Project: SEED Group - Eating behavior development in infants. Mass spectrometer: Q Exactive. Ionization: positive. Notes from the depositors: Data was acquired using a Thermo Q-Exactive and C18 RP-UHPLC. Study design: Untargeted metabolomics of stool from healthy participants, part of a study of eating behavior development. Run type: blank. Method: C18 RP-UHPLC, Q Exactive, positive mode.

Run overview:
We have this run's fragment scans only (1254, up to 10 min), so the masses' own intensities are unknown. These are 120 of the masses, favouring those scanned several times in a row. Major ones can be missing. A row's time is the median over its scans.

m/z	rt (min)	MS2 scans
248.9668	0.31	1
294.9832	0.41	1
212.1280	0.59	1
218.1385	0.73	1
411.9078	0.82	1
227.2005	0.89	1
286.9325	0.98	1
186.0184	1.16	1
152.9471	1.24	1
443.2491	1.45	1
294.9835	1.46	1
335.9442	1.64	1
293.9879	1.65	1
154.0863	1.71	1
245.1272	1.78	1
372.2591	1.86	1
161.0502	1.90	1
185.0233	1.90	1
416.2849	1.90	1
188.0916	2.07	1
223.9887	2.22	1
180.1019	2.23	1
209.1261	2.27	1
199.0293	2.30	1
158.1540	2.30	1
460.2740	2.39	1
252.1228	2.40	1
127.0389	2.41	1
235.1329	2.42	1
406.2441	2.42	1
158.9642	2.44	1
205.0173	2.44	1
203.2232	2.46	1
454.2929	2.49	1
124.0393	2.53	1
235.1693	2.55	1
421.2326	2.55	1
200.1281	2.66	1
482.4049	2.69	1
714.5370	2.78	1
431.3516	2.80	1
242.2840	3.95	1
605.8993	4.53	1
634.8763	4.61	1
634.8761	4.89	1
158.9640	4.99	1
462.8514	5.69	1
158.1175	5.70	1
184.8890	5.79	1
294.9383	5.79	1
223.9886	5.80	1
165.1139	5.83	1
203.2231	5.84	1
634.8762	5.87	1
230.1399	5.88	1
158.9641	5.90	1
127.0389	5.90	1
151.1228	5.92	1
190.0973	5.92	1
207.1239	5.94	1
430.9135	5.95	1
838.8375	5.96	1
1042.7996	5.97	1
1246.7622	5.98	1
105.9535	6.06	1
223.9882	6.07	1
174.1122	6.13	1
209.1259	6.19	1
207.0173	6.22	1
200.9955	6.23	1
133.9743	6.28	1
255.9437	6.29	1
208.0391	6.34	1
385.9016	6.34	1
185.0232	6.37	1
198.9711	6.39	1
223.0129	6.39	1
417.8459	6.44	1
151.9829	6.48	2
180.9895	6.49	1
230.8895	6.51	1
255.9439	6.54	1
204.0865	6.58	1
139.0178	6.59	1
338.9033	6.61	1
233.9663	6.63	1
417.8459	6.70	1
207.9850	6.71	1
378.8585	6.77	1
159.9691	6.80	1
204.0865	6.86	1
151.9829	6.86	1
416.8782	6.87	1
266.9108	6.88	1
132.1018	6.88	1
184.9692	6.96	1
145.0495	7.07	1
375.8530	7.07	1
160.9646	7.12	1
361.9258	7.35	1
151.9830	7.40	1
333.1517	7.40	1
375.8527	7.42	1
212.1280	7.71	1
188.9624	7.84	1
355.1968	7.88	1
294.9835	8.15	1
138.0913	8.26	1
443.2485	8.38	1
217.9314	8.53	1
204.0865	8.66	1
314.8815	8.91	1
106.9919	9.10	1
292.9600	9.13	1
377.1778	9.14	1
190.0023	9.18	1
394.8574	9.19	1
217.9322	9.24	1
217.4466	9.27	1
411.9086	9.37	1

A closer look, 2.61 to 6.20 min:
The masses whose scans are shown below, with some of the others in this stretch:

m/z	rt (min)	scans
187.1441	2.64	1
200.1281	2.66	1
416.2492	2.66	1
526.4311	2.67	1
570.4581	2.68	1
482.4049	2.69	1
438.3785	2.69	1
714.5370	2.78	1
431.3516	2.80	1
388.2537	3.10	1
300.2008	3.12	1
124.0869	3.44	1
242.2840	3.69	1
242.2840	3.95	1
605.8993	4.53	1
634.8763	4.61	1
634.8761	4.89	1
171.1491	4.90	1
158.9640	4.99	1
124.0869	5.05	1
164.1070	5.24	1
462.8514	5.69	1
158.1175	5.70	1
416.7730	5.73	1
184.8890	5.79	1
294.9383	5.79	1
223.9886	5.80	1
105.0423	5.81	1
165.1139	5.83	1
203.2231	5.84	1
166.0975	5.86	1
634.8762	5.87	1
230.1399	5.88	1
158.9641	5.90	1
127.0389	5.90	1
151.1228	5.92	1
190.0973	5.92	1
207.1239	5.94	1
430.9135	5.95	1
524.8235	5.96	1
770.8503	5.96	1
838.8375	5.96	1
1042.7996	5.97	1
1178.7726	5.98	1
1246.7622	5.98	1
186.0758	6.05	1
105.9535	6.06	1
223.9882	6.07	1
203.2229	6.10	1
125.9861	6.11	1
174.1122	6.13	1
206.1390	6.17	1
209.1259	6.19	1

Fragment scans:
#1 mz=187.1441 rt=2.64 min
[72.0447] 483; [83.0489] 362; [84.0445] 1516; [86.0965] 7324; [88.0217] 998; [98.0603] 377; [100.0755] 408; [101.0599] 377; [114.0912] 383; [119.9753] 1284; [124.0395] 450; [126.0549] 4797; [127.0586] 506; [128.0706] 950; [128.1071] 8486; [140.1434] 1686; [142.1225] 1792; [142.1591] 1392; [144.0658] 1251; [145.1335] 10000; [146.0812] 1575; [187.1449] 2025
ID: C9H19N2O2+; most likely C9H18N2O2 as [M+H]+. No structure assigned. Confidence 0.94. Class: Carboxylic acids and derivatives.
Structure candidates for C9H18N2O2 [M+H]+, most likely first: N-(5-acetamidopentyl)acetamide, CC(=O)NCCCCCNC(C)=O: 0.23 | something else: 0.77
Assigned peaks: m/z 72.0447 C3H6NO+ | m/z 84.0445 C4H6NO+ | m/z 86.0965 C5H12N+ | m/z 100.0755 C5H10NO+ (loss of C4H9NO) | m/z 128.0706 C6H10NO2+ (loss of C3H9N) | m/z 128.1071 C7H14NO+ (loss of C2H5NO) | m/z 142.1225 C8H16NO+ (loss of CH3NO) | m/z 145.1335 C7H17N2O+ (loss of C2H2O) | m/z 187.1449 precursor

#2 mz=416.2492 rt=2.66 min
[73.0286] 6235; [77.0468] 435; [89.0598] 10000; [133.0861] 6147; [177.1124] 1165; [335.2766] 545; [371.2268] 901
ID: C17H38NO10+; most likely C17H34O10 as [M+NH4]+. No structure assigned. Confidence 0.90.
Structure candidates for C17H34O10 [M+NH4]+, most likely first: O=COCCOCCOCCOCCOCCOCCOCCOCCO (in silico): 0.21 | something else: 0.79
Assigned peaks: m/z 73.0286 C3H5O2+ | m/z 89.0598 C4H9O2+ | m/z 133.0861 C6H13O3+ | m/z 177.1124 C8H17O4+ | m/z 371.2268 C16H35O9+ (loss of CH3NO)

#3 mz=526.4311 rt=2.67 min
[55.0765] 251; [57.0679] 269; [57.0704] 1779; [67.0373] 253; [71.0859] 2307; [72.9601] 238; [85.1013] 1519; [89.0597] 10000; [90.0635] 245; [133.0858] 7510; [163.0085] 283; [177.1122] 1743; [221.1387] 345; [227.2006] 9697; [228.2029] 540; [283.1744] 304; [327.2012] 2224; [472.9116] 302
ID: C27H60NO8+; most likely C27H56O8 as [M+NH4]+. No structure assigned. Confidence 0.93. Class: Organooxygen compounds.
Assigned peaks: m/z 57.0704 C4H9+ | m/z 71.0859 C5H11+ | m/z 85.1013 C6H13+ | m/z 227.2006 C14H27O2+ | m/z 327.2012 C14H31O8+

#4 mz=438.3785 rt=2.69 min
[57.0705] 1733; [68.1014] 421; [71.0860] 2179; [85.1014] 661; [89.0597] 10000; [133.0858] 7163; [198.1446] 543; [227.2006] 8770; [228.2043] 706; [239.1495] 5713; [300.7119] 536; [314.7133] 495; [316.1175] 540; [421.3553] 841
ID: C23H52NO6+; most likely C23H48O6 as [M+NH4]+. No structure assigned. Confidence 0.91. Class: Organooxygen compounds.
Assigned peaks: m/z 57.0705 C4H9+ | m/z 71.0860 C5H11+ | m/z 85.1014 C6H13+ | m/z 227.2006 C14H27O2+ | m/z 239.1495 C10H23O6+

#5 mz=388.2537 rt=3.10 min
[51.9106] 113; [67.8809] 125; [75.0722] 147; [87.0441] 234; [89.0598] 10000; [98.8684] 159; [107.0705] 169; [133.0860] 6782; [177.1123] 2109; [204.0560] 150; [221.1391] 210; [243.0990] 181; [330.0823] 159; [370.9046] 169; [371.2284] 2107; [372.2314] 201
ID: Best structure, with high confidence: Octaethylene glycol, OCCOCCOCCOCCOCCOCCOCCOCCO (C16H34O9, [M+NH4]+). Confidence 0.90.
Structure candidates for C16H34O9 [M+NH4]+, most likely first: Octaethylene glycol, OCCOCCOCCOCCOCCOCCOCCOCCO: 0.90 | something else: 0.10
Assigned peaks: m/z 89.0598 C4H9O2+ (*CCOCCO) | m/z 133.0860 C6H13O3+ (*CCOCCOCCO) | m/z 177.1123 C8H17O4+ (*CCOCCOCCOCCO) | m/z 371.2284 C16H35O9+ (loss of NH3)

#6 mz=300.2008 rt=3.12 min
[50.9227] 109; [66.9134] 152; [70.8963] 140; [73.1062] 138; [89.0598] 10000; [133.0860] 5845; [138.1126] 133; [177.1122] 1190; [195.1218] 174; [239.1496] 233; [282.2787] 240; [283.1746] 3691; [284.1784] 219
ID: Best structure, with high confidence: Hexaethylene glycol, OCCOCCOCCOCCOCCOCCO (C12H26O7, [M+NH4]+). Confidence 0.94. Class: Organooxygen compounds.
Structure candidates for C12H26O7 [M+NH4]+, most likely first: Hexaethylene glycol, OCCOCCOCCOCCOCCOCCO: 0.94 | something else: 0.06
Assigned peaks: m/z 89.0598 C4H9O2+ (*CCOCCO) | m/z 133.0860 C6H13O3+ (*CCOCCOCCO) | m/z 283.1746 C12H27O7+ (loss of NH3)

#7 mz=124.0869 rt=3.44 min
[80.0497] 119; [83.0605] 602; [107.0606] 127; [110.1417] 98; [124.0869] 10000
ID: Ion formula C6H10N3+; adduct and structure open. Confidence 1.00.
Assigned peaks: m/z 80.0497 C5H6N+ (loss of CH4N2) | m/z 83.0605 C4H7N2+ (loss of C2H3N) | m/z 107.0606 C6H7N2+ (loss of NH3) | m/z 124.0869 precursor

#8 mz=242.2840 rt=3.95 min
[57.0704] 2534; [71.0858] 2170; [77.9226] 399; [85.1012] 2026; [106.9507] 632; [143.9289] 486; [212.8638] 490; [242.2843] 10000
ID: Ion formula C16H36N+; adduct and structure open. Confidence 1.00. Class: Organonitrogen compounds.
Assigned peaks: m/z 57.0704 C4H9+ | m/z 71.0858 C5H11+ | m/z 85.1012 C6H13+ | m/z 242.2843 precursor

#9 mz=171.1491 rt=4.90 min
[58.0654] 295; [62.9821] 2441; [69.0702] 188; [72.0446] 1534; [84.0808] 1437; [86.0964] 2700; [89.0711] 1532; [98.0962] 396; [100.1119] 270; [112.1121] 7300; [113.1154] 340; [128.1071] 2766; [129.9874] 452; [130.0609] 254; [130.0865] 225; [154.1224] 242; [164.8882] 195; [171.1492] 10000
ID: C9H19N2O+; most likely C9H18N2O as [M+H]+. No structure assigned. Confidence 0.85.
Assigned peaks: m/z 58.0654 C3H8N+ | m/z 72.0446 C3H6NO+ (loss of C6H13N) | m/z 84.0808 C5H10N+ (loss of C4H9NO) | m/z 86.0964 C5H12N+ (loss of C4H7NO) | m/z 89.0711 C3H9N2O+ (loss of C6H10) | m/z 98.0962 C6H12N+ (loss of C3H7NO) | m/z 112.1121 C7H14N+ (loss of C2H5NO) | m/z 128.1071 C7H14NO+ (loss of C2H5N) | m/z 171.1492 precursor

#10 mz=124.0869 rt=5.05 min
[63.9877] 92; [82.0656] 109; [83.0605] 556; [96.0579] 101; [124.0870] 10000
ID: Ion formula C6H10N3+; adduct and structure open. Confidence 0.99.
Assigned peaks: m/z 82.0656 C5H8N+ (loss of CH2N2) | m/z 83.0605 C4H7N2+ (loss of C2H3N) | m/z 124.0870 precursor

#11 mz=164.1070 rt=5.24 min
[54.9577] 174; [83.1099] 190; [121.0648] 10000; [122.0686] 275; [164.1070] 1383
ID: Ion formula C10H14NO+; adduct and structure open. Confidence 0.98.
Assigned peaks: m/z 121.0648 C8H9O+ (loss of C2H5N) | m/z 164.1070 precursor

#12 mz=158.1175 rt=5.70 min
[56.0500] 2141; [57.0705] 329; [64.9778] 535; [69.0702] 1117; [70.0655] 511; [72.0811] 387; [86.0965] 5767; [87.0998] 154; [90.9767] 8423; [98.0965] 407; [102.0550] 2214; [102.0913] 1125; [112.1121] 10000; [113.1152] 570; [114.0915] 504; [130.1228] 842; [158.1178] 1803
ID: C8H16NO2+; most likely C8H15NO2 as [M+H]+. No structure assigned. Confidence 0.90. Class: Carboxylic acids and derivatives.
Structure candidates for C8H15NO2 [M+H]+, most likely first: 2-(ethenylamino)-4-methylpentanoic acid, C=CNC(CC(C)C)C(=O)O: 0.07 | 2-methyl-4-(2-methylpropyl)-1,3-oxazolidin-5-one, CC(C)CC1NC(C)OC1=O: 0.07 | something else: 0.86
Assigned peaks: m/z 56.0500 C3H6N+ | m/z 69.0702 C5H9+ (loss of C3H7NO2) | m/z 70.0655 C4H8N+ (loss of C4H8O2) | m/z 86.0965 C5H12N+ (loss of C3H4O2) | m/z 98.0965 C6H12N+ (loss of C2H4O2) | m/z 102.0550 C4H8NO2+ (loss of C4H8) | m/z 102.0913 C5H12NO+ (loss of C3H4O) | m/z 112.1121 C7H14N+ (loss of CH2O2) | m/z 114.0915 C6H12NO+ (loss of C2H4O) | m/z 130.1228 C7H16NO+ (loss of CO) | m/z 158.1178 precursor

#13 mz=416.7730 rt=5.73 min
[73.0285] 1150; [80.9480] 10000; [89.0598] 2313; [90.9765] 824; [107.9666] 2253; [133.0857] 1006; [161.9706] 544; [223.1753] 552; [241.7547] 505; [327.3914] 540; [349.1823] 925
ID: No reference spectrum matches. Formula: undetermined. By mass alone: 89.0598 C4H9O2+, 73.0285 C3H5O2+. Often a marker: 89.0598 (polyethylene glycol unit); isomers are possible.

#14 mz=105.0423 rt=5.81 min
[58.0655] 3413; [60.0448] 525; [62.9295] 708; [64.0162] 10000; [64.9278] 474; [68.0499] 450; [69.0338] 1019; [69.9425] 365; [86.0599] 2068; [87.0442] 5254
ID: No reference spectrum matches. Formula: undetermined. By mass alone: 60.0448 C2H6NO+.

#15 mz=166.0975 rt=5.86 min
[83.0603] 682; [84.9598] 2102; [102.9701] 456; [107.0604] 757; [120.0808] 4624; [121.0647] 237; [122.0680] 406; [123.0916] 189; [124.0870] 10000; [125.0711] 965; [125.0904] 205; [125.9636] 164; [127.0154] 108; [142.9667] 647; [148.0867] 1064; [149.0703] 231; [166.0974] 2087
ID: C8H12N3O+; most likely C8H11N3O as [M+H]+. No structure assigned. Confidence 0.85.
Assigned peaks: m/z 83.0603 C4H7N2+ (loss of C4H5NO) | m/z 107.0604 C6H7N2+ (loss of C2H5NO) | m/z 124.0870 C6H10N3+ (loss of C2H2O) | m/z 125.0711 C6H9N2O+ (loss of C2H3N) | m/z 148.0867 C8H10N3+ (loss of H2O) | m/z 166.0974 precursor

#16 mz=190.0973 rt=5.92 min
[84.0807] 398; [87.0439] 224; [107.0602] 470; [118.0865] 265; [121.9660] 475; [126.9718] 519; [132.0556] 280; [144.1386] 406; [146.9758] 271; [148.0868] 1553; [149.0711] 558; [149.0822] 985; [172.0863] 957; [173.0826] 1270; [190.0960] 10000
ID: Best ion formula, uncertain: C10H12N3O+.

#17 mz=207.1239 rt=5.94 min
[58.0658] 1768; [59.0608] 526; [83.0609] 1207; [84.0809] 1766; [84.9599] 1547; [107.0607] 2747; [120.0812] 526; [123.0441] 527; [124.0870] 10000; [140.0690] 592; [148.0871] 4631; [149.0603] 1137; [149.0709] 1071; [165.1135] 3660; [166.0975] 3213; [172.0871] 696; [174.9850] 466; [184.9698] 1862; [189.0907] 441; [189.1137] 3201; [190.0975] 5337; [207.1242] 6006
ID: Ion formula C10H15N4O+; adduct and structure open. Confidence 1.00.
Assigned peaks: m/z 58.0658 C3H8N+ | m/z 59.0608 C2H7N2+ | m/z 83.0609 C4H7N2+ | m/z 84.0809 C5H10N+ | m/z 107.0607 C6H7N2+ | m/z 120.0812 C8H10N+ (loss of C2H5N3O) | m/z 124.0870 C6H10N3+ (loss of C4H5NO) | m/z 148.0871 C8H10N3+ (loss of C2H5NO) | m/z 149.0709 C8H9N2O+ (loss of C2H6N2) | m/z 165.1135 C8H13N4+ (loss of C2H2O) | m/z 166.0975 C8H12N3O+ (loss of C2H3N) | m/z 172.0871 C10H10N3+ (loss of H2O + NH3) | m/z 189.1137 C10H13N4+ (loss of H2O) | m/z 190.0975 C10H12N3O+ (loss of NH3) | m/z 207.1242 precursor

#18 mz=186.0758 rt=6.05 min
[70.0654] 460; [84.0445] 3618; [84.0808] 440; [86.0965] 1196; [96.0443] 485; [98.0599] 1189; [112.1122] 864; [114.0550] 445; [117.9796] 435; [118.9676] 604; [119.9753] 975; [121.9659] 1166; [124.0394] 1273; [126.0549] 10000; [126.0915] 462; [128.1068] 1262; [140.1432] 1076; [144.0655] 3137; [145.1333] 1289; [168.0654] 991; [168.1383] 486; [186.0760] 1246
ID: Ion formula C8H12NO4+; adduct and structure open. Confidence 1.00.
Assigned peaks: m/z 70.0654 C4H8N+ | m/z 84.0445 C4H6NO+ | m/z 84.0808 C5H10N+ | m/z 86.0965 C5H12N+ (loss of C3O4) | m/z 96.0443 C5H6NO+ (loss of C3H6O3) | m/z 98.0599 C5H8NO+ (loss of C3H4O3) | m/z 114.0550 C5H8NO2+ (loss of C3H4O2) | m/z 124.0394 C6H6NO2+ (loss of C2H6O2) | m/z 126.0549 C6H8NO2+ (loss of C2H4O2) | m/z 144.0655 C6H10NO3+ (loss of C2H2O) | m/z 168.0654 C8H10NO3+ (loss of H2O) | m/z 186.0760 precursor

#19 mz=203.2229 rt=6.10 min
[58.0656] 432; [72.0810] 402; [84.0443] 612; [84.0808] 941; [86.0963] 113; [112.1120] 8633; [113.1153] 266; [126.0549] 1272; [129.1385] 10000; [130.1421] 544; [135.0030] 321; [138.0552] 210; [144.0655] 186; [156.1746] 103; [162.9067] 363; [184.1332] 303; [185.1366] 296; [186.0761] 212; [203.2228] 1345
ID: C10H26N4, seen as [M+H]+. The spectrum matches Spermine, C(CN)CNCCCCNCCCN (MSI level 2).
Assigned peaks: m/z 58.0656 C3H8N+ | m/z 72.0810 C4H10N+ | m/z 84.0808 C5H10N+ | m/z 129.1385 C7H17N2+ (*CCCCNCCCN) | m/z 203.2228 precursor

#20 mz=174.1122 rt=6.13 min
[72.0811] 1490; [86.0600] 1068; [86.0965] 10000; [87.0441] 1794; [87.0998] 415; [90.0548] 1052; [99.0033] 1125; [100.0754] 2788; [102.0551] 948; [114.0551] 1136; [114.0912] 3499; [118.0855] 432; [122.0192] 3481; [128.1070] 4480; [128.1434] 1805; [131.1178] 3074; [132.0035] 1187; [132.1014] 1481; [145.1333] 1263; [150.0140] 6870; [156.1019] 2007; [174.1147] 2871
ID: C8H16NO3+; most likely C8H15NO3 as [M+H]+. No structure assigned. Confidence 0.96.
Assigned peaks: m/z 72.0811 C4H10N+ | m/z 86.0600 C4H8NO+ (loss of C4H8O2) | m/z 86.0965 C5H12N+ (loss of C3H4O3) | m/z 87.0441 C4H7O2+ (loss of C4H9NO) | m/z 90.0548 C3H8NO2+ (loss of C5H8O) | m/z 100.0754 C5H10NO+ (loss of C3H6O2) | m/z 102.0551 C4H8NO2+ (loss of C4H8O) | m/z 114.0551 C5H8NO2+ (loss of C3H8O) | m/z 114.0912 C6H12NO+ (loss of C2H4O2) | m/z 118.0855 C5H12NO2+ (loss of C3H4O) | m/z 128.1070 C7H14NO+ (loss of CH2O2) | m/z 132.1014 C6H14NO2+ (loss of C2H2O) | m/z 156.1019 C8H14NO2+ (loss of H2O)

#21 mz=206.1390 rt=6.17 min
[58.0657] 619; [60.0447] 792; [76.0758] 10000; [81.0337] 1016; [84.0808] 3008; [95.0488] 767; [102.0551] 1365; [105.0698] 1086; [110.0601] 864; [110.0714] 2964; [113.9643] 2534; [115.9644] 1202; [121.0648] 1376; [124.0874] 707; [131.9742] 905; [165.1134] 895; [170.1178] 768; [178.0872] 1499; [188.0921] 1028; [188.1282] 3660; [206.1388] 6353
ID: [M+H]+ of C9H19NO4, probably Dexpanthenol, CC(C)(CO)C(O)C(=O)NCCCO. Confidence 0.84.
Structure candidates for C9H19NO4 [M+H]+, most likely first: Dexpanthenol, CC(C)(CO)C(O)C(=O)NCCCO: 0.84 | something else: 0.16
Assigned peaks: m/z 58.0657 C3H8N+ | m/z 60.0447 C2H6NO+ | m/z 76.0758 C3H10NO+ | m/z 81.0337 C5H5O+ | m/z 84.0808 C5H10N+ | m/z 95.0488 C6H7O+ | m/z 102.0551 C4H8NO2+ (*C(=O)NCCCO) | m/z 105.0698 C8H9+ | m/z 110.0601 C6H8NO+ | m/z 121.0648 C8H9O+ | m/z 170.1178 C9H16NO2+ (loss of 2 H2O) | m/z 188.1282 C9H18NO3+ (loss of H2O) | m/z 206.1388 precursor

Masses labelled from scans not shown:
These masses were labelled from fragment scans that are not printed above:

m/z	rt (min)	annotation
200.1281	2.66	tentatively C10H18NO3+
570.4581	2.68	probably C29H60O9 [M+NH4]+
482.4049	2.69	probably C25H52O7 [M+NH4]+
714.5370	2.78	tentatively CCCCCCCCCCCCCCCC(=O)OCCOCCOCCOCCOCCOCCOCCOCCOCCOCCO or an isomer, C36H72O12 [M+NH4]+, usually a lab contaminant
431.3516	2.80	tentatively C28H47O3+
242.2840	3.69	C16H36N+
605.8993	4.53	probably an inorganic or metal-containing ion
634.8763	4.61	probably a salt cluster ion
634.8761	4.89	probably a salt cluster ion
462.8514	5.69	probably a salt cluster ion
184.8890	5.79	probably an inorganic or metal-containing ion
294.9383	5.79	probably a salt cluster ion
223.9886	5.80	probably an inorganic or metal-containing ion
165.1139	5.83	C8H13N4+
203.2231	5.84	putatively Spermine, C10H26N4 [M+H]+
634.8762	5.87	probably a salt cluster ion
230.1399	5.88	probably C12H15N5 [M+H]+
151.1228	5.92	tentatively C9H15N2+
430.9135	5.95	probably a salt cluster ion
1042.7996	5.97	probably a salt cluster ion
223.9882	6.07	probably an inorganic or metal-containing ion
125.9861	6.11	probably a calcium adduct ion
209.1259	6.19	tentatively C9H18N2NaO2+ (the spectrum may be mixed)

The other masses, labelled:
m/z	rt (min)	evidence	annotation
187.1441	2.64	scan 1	probably C9H18N2O2 [M+H]+
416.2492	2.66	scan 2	probably C17H34O10 [M+NH4]+
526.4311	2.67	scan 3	probably C27H56O8 [M+NH4]+
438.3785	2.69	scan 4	probably C23H48O6 [M+NH4]+
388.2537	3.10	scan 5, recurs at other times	Octaethylene glycol, C16H34O9 [M+NH4]+, usually a lab contaminant (perhaps background, or a peak's tail)
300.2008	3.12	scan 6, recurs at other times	Hexaethylene glycol, C12H26O7 [M+NH4]+, usually a lab contaminant (perhaps background, or a peak's tail)
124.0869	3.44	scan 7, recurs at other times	C6H10N3+ (perhaps background, or a peak's tail)
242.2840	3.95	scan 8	C16H36N+
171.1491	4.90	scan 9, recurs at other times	probably C9H18N2O [M+H]+ (perhaps background, or a peak's tail)
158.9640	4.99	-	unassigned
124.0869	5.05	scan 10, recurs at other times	C6H10N3+ (perhaps background, or a peak's tail)
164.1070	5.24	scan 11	C10H14NO+
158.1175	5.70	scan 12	probably C8H15NO2 [M+H]+
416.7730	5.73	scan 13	unassigned
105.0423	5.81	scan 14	unassigned
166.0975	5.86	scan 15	probably C8H11N3O [M+H]+
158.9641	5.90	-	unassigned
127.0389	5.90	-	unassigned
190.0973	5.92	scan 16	tentatively C10H12N3O+
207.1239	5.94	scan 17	C10H15N4O+
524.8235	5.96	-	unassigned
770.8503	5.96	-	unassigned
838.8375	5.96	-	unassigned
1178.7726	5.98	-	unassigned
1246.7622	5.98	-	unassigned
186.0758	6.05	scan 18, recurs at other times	C8H12NO4+ (perhaps background, or a peak's tail)
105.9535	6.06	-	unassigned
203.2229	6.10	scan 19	putatively Spermine, C10H26N4 [M+H]+
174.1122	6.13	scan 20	probably C8H15NO3 [M+H]+
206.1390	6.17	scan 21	likely Dexpanthenol, C9H19NO4 [M+H]+